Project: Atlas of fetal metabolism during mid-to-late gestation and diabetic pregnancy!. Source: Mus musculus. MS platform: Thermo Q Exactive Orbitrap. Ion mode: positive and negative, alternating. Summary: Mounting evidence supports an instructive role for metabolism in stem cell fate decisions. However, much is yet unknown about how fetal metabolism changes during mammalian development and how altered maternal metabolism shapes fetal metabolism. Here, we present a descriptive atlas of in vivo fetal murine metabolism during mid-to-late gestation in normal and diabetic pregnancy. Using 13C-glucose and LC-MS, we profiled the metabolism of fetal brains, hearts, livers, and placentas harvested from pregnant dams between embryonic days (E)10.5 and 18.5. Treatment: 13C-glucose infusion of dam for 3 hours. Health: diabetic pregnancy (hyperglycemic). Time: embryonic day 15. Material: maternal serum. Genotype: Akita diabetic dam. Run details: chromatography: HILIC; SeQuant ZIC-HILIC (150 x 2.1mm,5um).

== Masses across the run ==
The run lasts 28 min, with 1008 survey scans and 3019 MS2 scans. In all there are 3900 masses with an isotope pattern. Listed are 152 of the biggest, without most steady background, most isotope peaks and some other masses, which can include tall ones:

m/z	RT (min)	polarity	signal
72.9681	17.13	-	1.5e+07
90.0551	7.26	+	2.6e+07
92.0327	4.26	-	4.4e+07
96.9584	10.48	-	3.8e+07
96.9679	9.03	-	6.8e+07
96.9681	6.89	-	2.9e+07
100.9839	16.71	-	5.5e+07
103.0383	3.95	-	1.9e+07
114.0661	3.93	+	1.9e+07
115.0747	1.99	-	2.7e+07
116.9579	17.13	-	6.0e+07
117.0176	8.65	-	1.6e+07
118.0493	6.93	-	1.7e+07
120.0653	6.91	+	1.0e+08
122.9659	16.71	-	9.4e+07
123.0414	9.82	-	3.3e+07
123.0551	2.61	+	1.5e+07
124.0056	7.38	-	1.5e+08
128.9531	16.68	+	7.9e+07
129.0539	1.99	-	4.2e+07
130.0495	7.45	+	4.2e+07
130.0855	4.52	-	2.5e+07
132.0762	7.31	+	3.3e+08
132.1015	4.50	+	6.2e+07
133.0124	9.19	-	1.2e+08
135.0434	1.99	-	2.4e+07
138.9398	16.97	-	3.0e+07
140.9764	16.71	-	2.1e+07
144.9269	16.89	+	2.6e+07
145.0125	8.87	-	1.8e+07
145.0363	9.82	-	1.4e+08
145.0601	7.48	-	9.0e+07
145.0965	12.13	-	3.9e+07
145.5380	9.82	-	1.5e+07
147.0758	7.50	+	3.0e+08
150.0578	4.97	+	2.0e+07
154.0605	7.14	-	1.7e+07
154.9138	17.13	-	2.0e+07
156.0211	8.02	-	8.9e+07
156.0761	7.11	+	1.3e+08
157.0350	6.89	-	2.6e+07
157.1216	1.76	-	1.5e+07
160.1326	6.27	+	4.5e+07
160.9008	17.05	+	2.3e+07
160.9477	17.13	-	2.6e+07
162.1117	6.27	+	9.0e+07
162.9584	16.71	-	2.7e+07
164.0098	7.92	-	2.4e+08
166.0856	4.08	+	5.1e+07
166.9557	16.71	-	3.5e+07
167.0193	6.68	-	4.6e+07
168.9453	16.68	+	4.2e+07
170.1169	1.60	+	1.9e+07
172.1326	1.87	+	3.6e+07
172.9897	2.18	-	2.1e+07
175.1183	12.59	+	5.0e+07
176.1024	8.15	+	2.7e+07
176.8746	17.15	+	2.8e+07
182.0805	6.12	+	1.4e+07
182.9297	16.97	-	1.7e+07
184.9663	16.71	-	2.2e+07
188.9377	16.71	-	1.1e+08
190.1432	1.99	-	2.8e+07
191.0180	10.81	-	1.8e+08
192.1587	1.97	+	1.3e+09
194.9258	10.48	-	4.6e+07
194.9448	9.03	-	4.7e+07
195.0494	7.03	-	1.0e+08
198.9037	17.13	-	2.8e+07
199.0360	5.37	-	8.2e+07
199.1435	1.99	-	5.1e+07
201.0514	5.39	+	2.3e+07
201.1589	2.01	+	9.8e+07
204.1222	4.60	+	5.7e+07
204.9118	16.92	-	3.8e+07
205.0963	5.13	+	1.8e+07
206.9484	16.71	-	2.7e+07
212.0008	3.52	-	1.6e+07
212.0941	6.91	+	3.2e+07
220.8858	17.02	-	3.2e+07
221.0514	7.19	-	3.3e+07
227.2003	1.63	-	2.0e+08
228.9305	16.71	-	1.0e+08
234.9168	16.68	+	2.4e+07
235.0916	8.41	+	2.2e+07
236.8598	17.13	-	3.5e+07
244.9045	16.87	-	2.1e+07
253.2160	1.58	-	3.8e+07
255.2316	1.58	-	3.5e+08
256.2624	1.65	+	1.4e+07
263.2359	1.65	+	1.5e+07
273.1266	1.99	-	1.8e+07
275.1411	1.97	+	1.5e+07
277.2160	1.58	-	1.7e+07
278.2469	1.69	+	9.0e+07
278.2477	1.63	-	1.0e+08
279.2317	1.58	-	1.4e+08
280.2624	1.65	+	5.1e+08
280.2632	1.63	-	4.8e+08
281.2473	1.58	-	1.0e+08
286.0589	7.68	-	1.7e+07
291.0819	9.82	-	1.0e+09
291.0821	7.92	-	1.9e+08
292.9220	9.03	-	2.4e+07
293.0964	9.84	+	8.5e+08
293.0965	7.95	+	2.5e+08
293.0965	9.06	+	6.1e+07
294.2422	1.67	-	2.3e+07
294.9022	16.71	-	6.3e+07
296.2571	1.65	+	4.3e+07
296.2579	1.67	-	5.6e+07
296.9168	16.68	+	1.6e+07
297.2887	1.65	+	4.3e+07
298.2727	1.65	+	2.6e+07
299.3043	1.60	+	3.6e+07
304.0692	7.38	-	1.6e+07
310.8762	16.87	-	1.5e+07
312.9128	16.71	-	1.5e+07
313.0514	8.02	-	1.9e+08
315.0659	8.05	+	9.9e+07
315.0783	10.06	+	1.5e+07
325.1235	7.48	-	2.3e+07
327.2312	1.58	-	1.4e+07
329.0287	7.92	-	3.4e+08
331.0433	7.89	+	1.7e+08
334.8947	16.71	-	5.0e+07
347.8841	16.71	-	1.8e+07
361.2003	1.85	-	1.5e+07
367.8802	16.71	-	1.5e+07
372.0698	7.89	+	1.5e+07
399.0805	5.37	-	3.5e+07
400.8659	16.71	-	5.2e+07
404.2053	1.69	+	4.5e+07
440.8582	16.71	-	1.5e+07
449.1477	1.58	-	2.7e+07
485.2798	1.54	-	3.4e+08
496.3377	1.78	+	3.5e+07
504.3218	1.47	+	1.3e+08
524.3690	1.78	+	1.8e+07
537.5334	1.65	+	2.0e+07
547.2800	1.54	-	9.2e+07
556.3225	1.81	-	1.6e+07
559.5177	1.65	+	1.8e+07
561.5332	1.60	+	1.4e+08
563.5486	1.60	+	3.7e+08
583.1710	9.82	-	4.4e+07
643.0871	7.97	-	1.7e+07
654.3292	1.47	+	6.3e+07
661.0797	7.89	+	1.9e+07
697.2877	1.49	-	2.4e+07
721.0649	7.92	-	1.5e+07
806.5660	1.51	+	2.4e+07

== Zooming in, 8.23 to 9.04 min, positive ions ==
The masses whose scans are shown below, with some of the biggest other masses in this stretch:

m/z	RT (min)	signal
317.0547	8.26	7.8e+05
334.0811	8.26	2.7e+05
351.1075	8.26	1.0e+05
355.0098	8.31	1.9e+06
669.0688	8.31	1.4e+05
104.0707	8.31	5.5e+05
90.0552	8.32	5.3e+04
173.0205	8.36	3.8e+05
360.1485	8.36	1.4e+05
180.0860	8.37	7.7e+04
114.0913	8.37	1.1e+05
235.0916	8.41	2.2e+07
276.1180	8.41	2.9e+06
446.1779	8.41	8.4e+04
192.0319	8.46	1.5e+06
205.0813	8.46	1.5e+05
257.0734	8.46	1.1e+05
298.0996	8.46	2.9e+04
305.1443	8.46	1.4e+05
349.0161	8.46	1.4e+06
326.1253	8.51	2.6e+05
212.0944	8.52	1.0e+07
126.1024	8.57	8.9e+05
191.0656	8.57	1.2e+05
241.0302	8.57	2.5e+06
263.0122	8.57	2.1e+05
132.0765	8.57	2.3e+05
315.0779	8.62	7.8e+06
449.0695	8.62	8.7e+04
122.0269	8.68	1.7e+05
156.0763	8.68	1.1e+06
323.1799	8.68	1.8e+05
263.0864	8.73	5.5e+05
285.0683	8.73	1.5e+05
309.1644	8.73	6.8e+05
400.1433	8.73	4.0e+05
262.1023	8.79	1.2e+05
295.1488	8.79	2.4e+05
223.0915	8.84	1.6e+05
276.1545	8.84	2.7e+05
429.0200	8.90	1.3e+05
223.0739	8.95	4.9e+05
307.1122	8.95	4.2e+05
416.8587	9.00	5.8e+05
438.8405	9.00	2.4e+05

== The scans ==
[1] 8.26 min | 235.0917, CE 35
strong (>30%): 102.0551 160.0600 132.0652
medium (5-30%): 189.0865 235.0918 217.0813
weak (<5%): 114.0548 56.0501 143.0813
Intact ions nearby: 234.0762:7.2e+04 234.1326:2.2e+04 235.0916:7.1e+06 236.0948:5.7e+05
[M+H]+ of C8H14N2O6, probably Ethylenediaminetriacetic acid, O=C(O)CNCCN(CC(=O)O)CC(=O)O. Confidence 0.71. Likely class: Carboxylic acids and derivatives.
Chance of each structure for C8H14N2O6 [M+H]+: 71% Ethylenediaminetriacetic acid, O=C(O)CNCCN(CC(=O)O)CC(=O)O; 29% not listed
Peaks: 56.0501 C3H6N+; 102.0551 C4H8NO2+ from *CCNCC(=O)O; 114.0548 C5H8NO2+; 132.0652 C5H10NO3+; 160.0600 C6H10NO4+ from *CCN(CC(=O)O)CC(=O)O; 189.0865 C7H13N2O4+ (CH2O2 lost); 217.0813 C8H13N2O5+ (H2O lost); 235.0918 C8H15N2O6+ (precursor)

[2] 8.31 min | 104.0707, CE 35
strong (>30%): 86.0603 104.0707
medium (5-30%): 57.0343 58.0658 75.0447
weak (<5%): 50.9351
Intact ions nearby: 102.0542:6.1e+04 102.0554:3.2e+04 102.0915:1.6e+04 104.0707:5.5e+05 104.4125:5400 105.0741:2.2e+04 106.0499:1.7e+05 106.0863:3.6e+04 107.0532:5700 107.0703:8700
Tentatively 3-aminoisobutanoic acid, CC(CN)C(=O)O (C4H9NO2, [M+H]+). Confidence 0.62.
Chance of each structure for C4H9NO2 [M+H]+: 62% 3-aminoisobutanoic acid, CC(CN)C(=O)O; 38% not listed
Peaks: 57.0343 C3H5O+ (CH5NO lost); 58.0658 C3H8N+ (CH2O2 lost); 75.0447 C3H7O2+ (CH3N lost); 86.0603 C4H8NO+ (H2O lost); 104.0707 C4H10NO2+ (precursor)

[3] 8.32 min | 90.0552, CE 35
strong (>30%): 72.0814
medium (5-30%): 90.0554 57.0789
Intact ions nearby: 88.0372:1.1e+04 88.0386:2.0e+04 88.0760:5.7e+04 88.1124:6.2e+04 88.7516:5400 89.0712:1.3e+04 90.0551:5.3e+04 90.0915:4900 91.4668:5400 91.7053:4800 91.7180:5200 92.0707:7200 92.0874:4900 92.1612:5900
Composition C3H8NO2+; not identified further. A better scan would help confirm this.

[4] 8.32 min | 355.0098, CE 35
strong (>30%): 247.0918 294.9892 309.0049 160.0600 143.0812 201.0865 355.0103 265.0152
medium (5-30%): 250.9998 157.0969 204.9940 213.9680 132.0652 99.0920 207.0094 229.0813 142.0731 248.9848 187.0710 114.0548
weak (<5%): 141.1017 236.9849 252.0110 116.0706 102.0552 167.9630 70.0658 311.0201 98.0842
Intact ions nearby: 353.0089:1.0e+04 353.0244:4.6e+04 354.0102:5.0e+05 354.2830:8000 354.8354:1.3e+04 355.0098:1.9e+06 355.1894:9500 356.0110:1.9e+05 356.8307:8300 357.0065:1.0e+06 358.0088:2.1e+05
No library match. No formula scored well. Losses from the precursor: CH2O2 to 309.0049, C2H4O2 to 294.9892. Low-mass fragments fit 143.0812 C6H11N2O2+, 132.0652 C5H10NO3+, 114.0548 C5H8NO2+, 99.0920 C5H11N2+.

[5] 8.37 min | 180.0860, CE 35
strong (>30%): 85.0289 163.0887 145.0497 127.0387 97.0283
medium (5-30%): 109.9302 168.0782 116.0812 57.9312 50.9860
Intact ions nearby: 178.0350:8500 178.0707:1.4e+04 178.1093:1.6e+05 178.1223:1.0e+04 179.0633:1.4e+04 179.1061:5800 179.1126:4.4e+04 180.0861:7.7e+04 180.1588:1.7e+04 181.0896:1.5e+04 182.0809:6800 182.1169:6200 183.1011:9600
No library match. No formula scored well. Losses from the precursor: H2O + NH3 to 145.0497. Low-mass fragments fit 116.0812 C4H10N3O+.

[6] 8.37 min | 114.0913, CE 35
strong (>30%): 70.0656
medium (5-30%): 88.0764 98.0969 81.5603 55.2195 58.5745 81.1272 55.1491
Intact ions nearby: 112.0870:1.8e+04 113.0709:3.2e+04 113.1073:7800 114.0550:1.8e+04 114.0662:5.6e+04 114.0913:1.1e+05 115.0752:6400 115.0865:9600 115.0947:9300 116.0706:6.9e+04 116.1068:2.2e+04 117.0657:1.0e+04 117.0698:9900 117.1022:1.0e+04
Likely formula C6H11NO ([M+H]+, ion C6H12NO+). Confidence 0.82.
Chance of each structure for C6H13NO2 [M+H-H2O]+: 10% 4-(2-Hydroxyethyl)morpholine, OCCN1CCOCC1; 90% not listed
Peaks: 70.0656 C4H8N+ (C2H4O lost); 88.0764 C4H10NO+ (C2H2 lost)

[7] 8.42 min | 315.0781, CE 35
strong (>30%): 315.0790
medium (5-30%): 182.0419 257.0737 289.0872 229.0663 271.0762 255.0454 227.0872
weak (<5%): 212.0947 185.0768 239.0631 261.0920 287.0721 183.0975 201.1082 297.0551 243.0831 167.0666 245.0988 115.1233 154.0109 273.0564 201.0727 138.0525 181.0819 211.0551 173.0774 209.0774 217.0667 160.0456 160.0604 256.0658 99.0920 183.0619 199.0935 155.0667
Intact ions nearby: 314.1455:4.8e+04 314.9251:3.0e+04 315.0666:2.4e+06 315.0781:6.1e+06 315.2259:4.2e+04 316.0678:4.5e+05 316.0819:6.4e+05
[M+Na]+ of C10H16N2O8, probably EDTA, O=C(O)CN(CCN(CC(=O)O)CC(=O)O)CC(=O)O. Confidence 0.86. Likely class: Carboxylic acids and derivatives.
Chance of each structure for C10H16N2O8 [M+Na]+: 86% EDTA, O=C(O)CN(CCN(CC(=O)O)CC(=O)O)CC(=O)O; 14% not listed
Peaks: 115.1233 C6H15N2+; 138.0525 C5H9NNaO2+; 154.0109 C4H5NNaO4+; 160.0604 C6H10NO4+ from *CCN(CC(=O)O)CC(=O)O; 167.0666 C4H11N2O5+; 173.0774 C6H14NaO4+; 181.0819 C5H13N2O5+; 182.0419 C6H9NNaO4+; 185.0768 C4H13N2O6+; 211.0551 C5H11N2O7+; 217.0667 C4H13N2O8+ (C6H3Na lost); 227.0872 C6H15N2O7+ (C4HNaO lost); 229.0663 C5H13N2O8+ (C5H3Na lost); 239.0631 C8H12N2NaO5+ (C2H4O3 lost); 257.0737 C8H14N2NaO6+ (C2H2O2 lost); 273.0564 C9H14NaO8+ (CH2N2 lost); 315.0790 C10H16N2NaO8+ (precursor)

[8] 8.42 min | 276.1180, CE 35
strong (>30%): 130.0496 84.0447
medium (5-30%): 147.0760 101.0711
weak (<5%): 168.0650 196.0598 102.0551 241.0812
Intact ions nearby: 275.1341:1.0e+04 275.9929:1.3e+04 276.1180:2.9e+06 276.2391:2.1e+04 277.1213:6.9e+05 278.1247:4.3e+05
Level 2: gamma-Glutamylglutamine | C10H17N3O6 | [M+H]+ | NC(=O)CCC(NC(=O)CCC(N)C(=O)O)C(=O)O The isomer Glu-Gln (NC(=O)CCC(NC(=O)C(N)CCC(=O)O)C(=O)O) fits about as well. (Organic acids and derivatives / Carboxylic acids and derivatives).
Peaks: 84.0447 C4H6NO+; 101.0711 C4H9N2O+; 102.0551 C4H8NO2+; 130.0496 C5H8NO3+; 147.0760 C5H11N2O3+; 168.0650 C8H10NO3+; 196.0598 C9H10NO4+; 241.0812 C10H13N2O5+ (H2O + NH3 lost)

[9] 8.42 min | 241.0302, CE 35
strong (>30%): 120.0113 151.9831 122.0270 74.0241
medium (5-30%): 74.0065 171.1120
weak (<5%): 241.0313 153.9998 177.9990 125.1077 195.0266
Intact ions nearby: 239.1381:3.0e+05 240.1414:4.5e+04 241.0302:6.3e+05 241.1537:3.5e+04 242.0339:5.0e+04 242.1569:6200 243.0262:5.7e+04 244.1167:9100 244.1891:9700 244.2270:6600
[M+H]+, C6H12N2O4S2, NC(CSSCC(N)C(=O)O)C(=O)O, Cystine [level 2]. Compound class: Organic acids and derivatives / Carboxylic acids and derivatives.
Peaks: 74.0065 C2H4NS+; 74.0241 C2H4NO2+; 120.0113 C3H6NO2S+; 122.0270 C3H8NO2S+; 151.9831 C3H6NO2S2+ (C3H7NO2 lost); 153.9998 C3H8NO2S2+ (C3H5NO2 lost); 177.9990 C5H8NO2S2+ (CH5NO2 lost); 195.0266 C5H11N2O2S2+ (CH2O2 lost); 241.0313 C6H13N2O4S2+ (precursor)

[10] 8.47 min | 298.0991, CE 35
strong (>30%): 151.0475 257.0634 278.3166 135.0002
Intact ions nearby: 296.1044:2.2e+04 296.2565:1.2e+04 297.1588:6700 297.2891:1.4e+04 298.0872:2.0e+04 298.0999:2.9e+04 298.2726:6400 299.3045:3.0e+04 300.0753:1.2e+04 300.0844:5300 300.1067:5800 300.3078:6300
Comes out with scan 8, and the two masses fit one molecule, C10H17N3O6, as [M+H]+ there and [M+Na]+ here. The ion is then C10H17N3NaO6+.

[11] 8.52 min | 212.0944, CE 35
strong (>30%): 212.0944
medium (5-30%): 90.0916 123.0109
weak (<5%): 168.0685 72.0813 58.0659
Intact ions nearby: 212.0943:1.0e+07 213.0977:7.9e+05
Composition C7H18NO4S+; not identified further. Confidence 1.00. Likely class: Organic sulfonic acids and derivatives.
Peaks: 58.0659 C3H8N+; 72.0813 C4H10N+; 90.0916 C4H12NO+; 123.0109 C3H7O3S+ (C4H11NO lost); 168.0685 C5H14NO3S+ (C2H4O lost); 212.0944 C7H18NO4S+ (precursor)

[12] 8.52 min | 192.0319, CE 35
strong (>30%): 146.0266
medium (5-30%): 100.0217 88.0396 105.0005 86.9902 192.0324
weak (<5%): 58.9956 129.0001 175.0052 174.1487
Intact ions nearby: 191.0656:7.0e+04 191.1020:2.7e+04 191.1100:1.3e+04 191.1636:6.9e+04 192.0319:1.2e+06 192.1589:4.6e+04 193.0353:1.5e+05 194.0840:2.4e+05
Tentatively 2-methyl-1,3-thiazolidine-2,4-dicarboxylic acid, CC1(C(=O)O)NC(C(=O)O)CS1 (C6H9NO4S, [M+H]+). Confidence 0.50. Likely class: Carboxylic acids and derivatives.
Chance of each structure for C6H9NO4S [M+H]+: 50% 2-methyl-1,3-thiazolidine-2,4-dicarboxylic acid, CC1(C(=O)O)NC(C(=O)O)CS1; 8% 2-(carboxymethyl)-1,3-thiazolidine-4-carboxylic acid, O=C(O)CC1NC(C(=O)O)CS1; 5% 2-methyl-1,3-thiazolidine-2,5-dicarboxylic acid, CC1(C(=O)O)NCC(C(=O)O)S1; 4% thiomorpholine-3,5-dicarboxylic acid, O=C(O)C1CSCC(C(=O)O)N1; 33% not listed
Peaks: 58.9956 C2H3S+; 86.9902 C3H3OS+; 88.0396 C3H6NO2+; 100.0217 C4H6NS+ (C2H4O4 lost); 105.0005 C3H5O2S+ (C3H5NO2 lost); 129.0001 C5H5O2S+ (CH5NO2 lost); 146.0266 C5H8NO2S+ (CH2O2 lost); 175.0052 C6H7O4S+ (NH3 lost); 192.0324 C6H10NO4S+ (precursor)

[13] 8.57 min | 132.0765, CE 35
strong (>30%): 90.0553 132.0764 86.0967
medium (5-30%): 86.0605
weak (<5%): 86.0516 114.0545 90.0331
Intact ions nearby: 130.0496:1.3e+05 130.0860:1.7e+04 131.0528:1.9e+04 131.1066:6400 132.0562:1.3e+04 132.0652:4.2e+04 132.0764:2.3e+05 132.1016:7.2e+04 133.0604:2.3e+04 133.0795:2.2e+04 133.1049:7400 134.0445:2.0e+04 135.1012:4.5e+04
Tentatively Creatine, CN(CC(=O)O)C(=N)N (C4H9N3O2, [M+H]+). Confidence 0.67. Likely class: Carboxylic acids and derivatives.
Chance of each structure for C4H9N3O2 [M+H]+: 67% Creatine, CN(CC(=O)O)C(=N)N; 33% not listed
Peaks: 90.0553 C3H8NO2+ (CH2N2 lost); 132.0764 C4H10N3O2+ (precursor)

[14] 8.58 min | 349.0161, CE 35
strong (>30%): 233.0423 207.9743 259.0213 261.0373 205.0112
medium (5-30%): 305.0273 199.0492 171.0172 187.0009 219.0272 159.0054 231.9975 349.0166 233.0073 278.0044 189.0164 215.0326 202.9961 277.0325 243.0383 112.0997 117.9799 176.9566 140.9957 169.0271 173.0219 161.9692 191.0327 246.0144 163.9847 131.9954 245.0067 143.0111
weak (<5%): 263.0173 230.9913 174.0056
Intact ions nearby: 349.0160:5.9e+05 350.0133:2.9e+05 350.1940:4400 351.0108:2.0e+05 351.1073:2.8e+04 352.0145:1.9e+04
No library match. Tentative formulas, best first: C9H10N4O9P+, score 0.10. Losses from the precursor: CO2 to 305.0273.

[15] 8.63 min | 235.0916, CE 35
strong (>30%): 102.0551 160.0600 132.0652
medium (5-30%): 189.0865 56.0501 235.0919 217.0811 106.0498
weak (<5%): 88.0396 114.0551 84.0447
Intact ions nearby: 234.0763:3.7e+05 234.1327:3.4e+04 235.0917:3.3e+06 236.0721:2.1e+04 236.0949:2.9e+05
[M+H]+ of C8H14N2O6, probably Ethylenediaminetriacetic acid, O=C(O)CNCCN(CC(=O)O)CC(=O)O. Confidence 0.71. Likely class: Carboxylic acids and derivatives.
Chance of each structure for C8H14N2O6 [M+H]+: 71% Ethylenediaminetriacetic acid, O=C(O)CNCCN(CC(=O)O)CC(=O)O; 29% not listed
Peaks: 56.0501 C3H6N+; 88.0396 C3H6NO2+; 102.0551 C4H8NO2+ from *CCNCC(=O)O; 106.0498 C3H8NO3+; 114.0551 C5H8NO2+; 132.0652 C5H10NO3+; 160.0600 C6H10NO4+ from *CCN(CC(=O)O)CC(=O)O; 189.0865 C7H13N2O4+ (CH2O2 lost); 217.0811 C8H13N2O5+ (H2O lost); 235.0919 C8H15N2O6+ (precursor)

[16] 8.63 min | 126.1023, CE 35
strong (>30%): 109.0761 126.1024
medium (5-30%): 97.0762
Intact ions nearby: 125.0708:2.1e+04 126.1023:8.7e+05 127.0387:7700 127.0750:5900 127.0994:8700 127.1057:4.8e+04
Composition C6H12N3+; not identified further. Confidence 1.00. Likely class: Organonitrogen compounds.
Peaks: 97.0762 C5H9N2+ (CH3N lost); 109.0761 C6H9N2+ (NH3 lost); 126.1024 C6H12N3+ (precursor)

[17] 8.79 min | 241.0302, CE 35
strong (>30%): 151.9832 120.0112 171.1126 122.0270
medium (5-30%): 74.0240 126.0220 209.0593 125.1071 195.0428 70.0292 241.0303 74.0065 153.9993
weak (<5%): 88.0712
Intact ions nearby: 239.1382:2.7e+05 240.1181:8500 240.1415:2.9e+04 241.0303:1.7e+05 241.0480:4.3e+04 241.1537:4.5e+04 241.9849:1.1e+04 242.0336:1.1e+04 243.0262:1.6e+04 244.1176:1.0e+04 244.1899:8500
[M+H]+ of C6H12N2O4S2, probably Cystine, NC(CSSCC(N)C(=O)O)C(=O)O. Confidence 0.87. Likely class: Carboxylic acids and derivatives.
Chance of each structure for C6H12N2O4S2 [M+H]+: 87% Cystine, NC(CSSCC(N)C(=O)O)C(=O)O; 13% not listed
Peaks: 70.0292 C3H4NO+; 74.0065 C2H4NS+; 74.0240 C2H4NO2+; 120.0112 C3H6NO2S+; 122.0270 C3H8NO2S+; 126.0220 C2H8NO3S+; 151.9832 C3H6NO2S2+ (C3H7NO2 lost); 153.9993 C3H8NO2S2+ (C3H5NO2 lost); 195.0428 C5H11N2O4S+ (CH2S lost); 209.0593 C6H13N2O4S+ (S lost); 241.0303 C6H13N2O4S2+ (precursor)

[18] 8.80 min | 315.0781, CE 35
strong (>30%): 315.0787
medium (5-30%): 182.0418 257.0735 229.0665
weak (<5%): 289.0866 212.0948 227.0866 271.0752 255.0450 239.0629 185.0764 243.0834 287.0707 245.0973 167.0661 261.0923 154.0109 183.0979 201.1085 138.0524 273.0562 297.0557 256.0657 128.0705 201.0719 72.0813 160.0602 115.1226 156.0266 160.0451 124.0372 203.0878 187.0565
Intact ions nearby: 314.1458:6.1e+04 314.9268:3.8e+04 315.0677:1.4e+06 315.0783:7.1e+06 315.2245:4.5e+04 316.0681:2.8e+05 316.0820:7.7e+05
[M+Na]+ of C10H16N2O8, probably EDTA, O=C(O)CN(CCN(CC(=O)O)CC(=O)O)CC(=O)O. Confidence 0.86. Likely class: Carboxylic acids and derivatives.
Chance of each structure for C10H16N2O8 [M+Na]+: 86% EDTA, O=C(O)CN(CCN(CC(=O)O)CC(=O)O)CC(=O)O; 14% not listed
Peaks: 72.0813 C4H10N+; 128.0705 C6H10NO2+; 138.0524 C5H9NNaO2+; 154.0109 C4H5NNaO4+; 167.0661 C4H11N2O5+; 182.0418 C6H9NNaO4+; 185.0764 C4H13N2O6+; 201.0719 C4H13N2O7+; 227.0866 C6H15N2O7+ (C4HNaO lost); 229.0665 C5H13N2O8+ (C5H3Na lost); 239.0629 C8H12N2NaO5+ (C2H4O3 lost); 257.0735 C8H14N2NaO6+ (C2H2O2 lost); 273.0562 C9H14NaO8+ (CH2N2 lost); 315.0787 C10H16N2NaO8+ (precursor)

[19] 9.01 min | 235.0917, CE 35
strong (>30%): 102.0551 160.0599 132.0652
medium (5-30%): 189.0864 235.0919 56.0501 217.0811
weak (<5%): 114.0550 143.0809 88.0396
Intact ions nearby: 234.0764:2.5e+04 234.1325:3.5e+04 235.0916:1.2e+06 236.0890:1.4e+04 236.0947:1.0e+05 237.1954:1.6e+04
[M+H]+ of C8H14N2O6, probably Ethylenediaminetriacetic acid, O=C(O)CNCCN(CC(=O)O)CC(=O)O. Confidence 0.71. Likely class: Carboxylic acids and derivatives.
Chance of each structure for C8H14N2O6 [M+H]+: 71% Ethylenediaminetriacetic acid, O=C(O)CNCCN(CC(=O)O)CC(=O)O; 29% not listed
Peaks: 56.0501 C3H6N+; 102.0551 C4H8NO2+ from *CCNCC(=O)O; 114.0550 C5H8NO2+; 132.0652 C5H10NO3+; 160.0599 C6H10NO4+ from *CCN(CC(=O)O)CC(=O)O; 189.0864 C7H13N2O4+ (CH2O2 lost); 217.0811 C8H13N2O5+ (H2O lost); 235.0919 C8H15N2O6+ (precursor)

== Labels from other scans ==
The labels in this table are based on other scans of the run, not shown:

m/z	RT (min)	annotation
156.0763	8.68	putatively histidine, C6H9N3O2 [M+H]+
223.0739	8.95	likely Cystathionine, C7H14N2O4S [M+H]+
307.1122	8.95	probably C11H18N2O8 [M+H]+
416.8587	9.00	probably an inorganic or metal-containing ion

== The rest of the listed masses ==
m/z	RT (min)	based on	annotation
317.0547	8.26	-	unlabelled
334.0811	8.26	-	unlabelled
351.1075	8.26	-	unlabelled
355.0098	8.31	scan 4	unlabelled
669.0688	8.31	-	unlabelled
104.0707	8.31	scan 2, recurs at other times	tentatively 3-aminoisobutanoic acid, C4H9NO2 [M+H]+ (perhaps background, or a peak's tail)
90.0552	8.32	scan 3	probably C3H8NO2+
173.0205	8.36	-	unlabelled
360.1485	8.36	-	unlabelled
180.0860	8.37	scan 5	unlabelled
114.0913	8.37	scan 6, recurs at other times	probably C6H11NO [M+H]+ (perhaps background, or a peak's tail)
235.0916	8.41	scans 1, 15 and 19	likely Ethylenediaminetriacetic acid, C8H14N2O6 [M+H]+
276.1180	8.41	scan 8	putatively gamma-Glutamylglutamine or an isomer, C10H17N3O6 [M+H]+
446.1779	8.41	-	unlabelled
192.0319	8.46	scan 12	tentatively 2-methyl-1,3-thiazolidine-2,4-dicarboxylic acid, C6H9NO4S [M+H]+
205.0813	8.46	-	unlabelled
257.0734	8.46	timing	probably [M+Na]+ of the molecule that gives 235.0916 (likely Ethylenediaminetriacetic acid)
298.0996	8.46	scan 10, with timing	probably [M+Na]+ of the molecule that gives 276.1180 (putatively gamma-Glutamylglutamine or an isomer)
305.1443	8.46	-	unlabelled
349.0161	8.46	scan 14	unlabelled
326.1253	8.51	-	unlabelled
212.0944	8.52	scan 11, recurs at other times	C7H18NO4S+ (perhaps background, or a peak's tail)
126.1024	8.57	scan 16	C6H12N3+
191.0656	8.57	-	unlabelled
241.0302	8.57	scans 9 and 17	putatively Cystine, C6H12N2O4S2 [M+H]+
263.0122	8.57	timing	probably [M+Na]+ of the molecule that gives 241.0302 (putatively Cystine)
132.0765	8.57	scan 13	tentatively Creatine, C4H9N3O2 [M+H]+
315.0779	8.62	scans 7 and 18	likely EDTA, C10H16N2O8 [M+Na]+, usually a lab contaminant
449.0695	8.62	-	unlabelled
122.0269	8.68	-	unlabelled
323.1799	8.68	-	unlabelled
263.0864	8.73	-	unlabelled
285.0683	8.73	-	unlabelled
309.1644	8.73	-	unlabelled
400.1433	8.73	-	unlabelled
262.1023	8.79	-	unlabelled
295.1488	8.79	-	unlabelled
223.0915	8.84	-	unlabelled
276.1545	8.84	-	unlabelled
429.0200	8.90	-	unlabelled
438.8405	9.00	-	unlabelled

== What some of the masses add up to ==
- At 8.41 min, 2 masses probably come from one molecule, likely Ethylenediaminetriacetic acid (C8H14N2O6): 235.0916 [M+H]+ and 257.0734 [M+Na]+.
- At 8.41 min, 2 masses probably come from one molecule, putatively gamma-Glutamylglutamine or an isomer (C10H17N3O6): 276.1180 [M+H]+ and 298.0996 [M+Na]+.
- At 8.57 min, 2 masses probably come from one molecule, putatively Cystine (C6H12N2O4S2): 241.0302 [M+H]+ and 263.0122 [M+Na]+.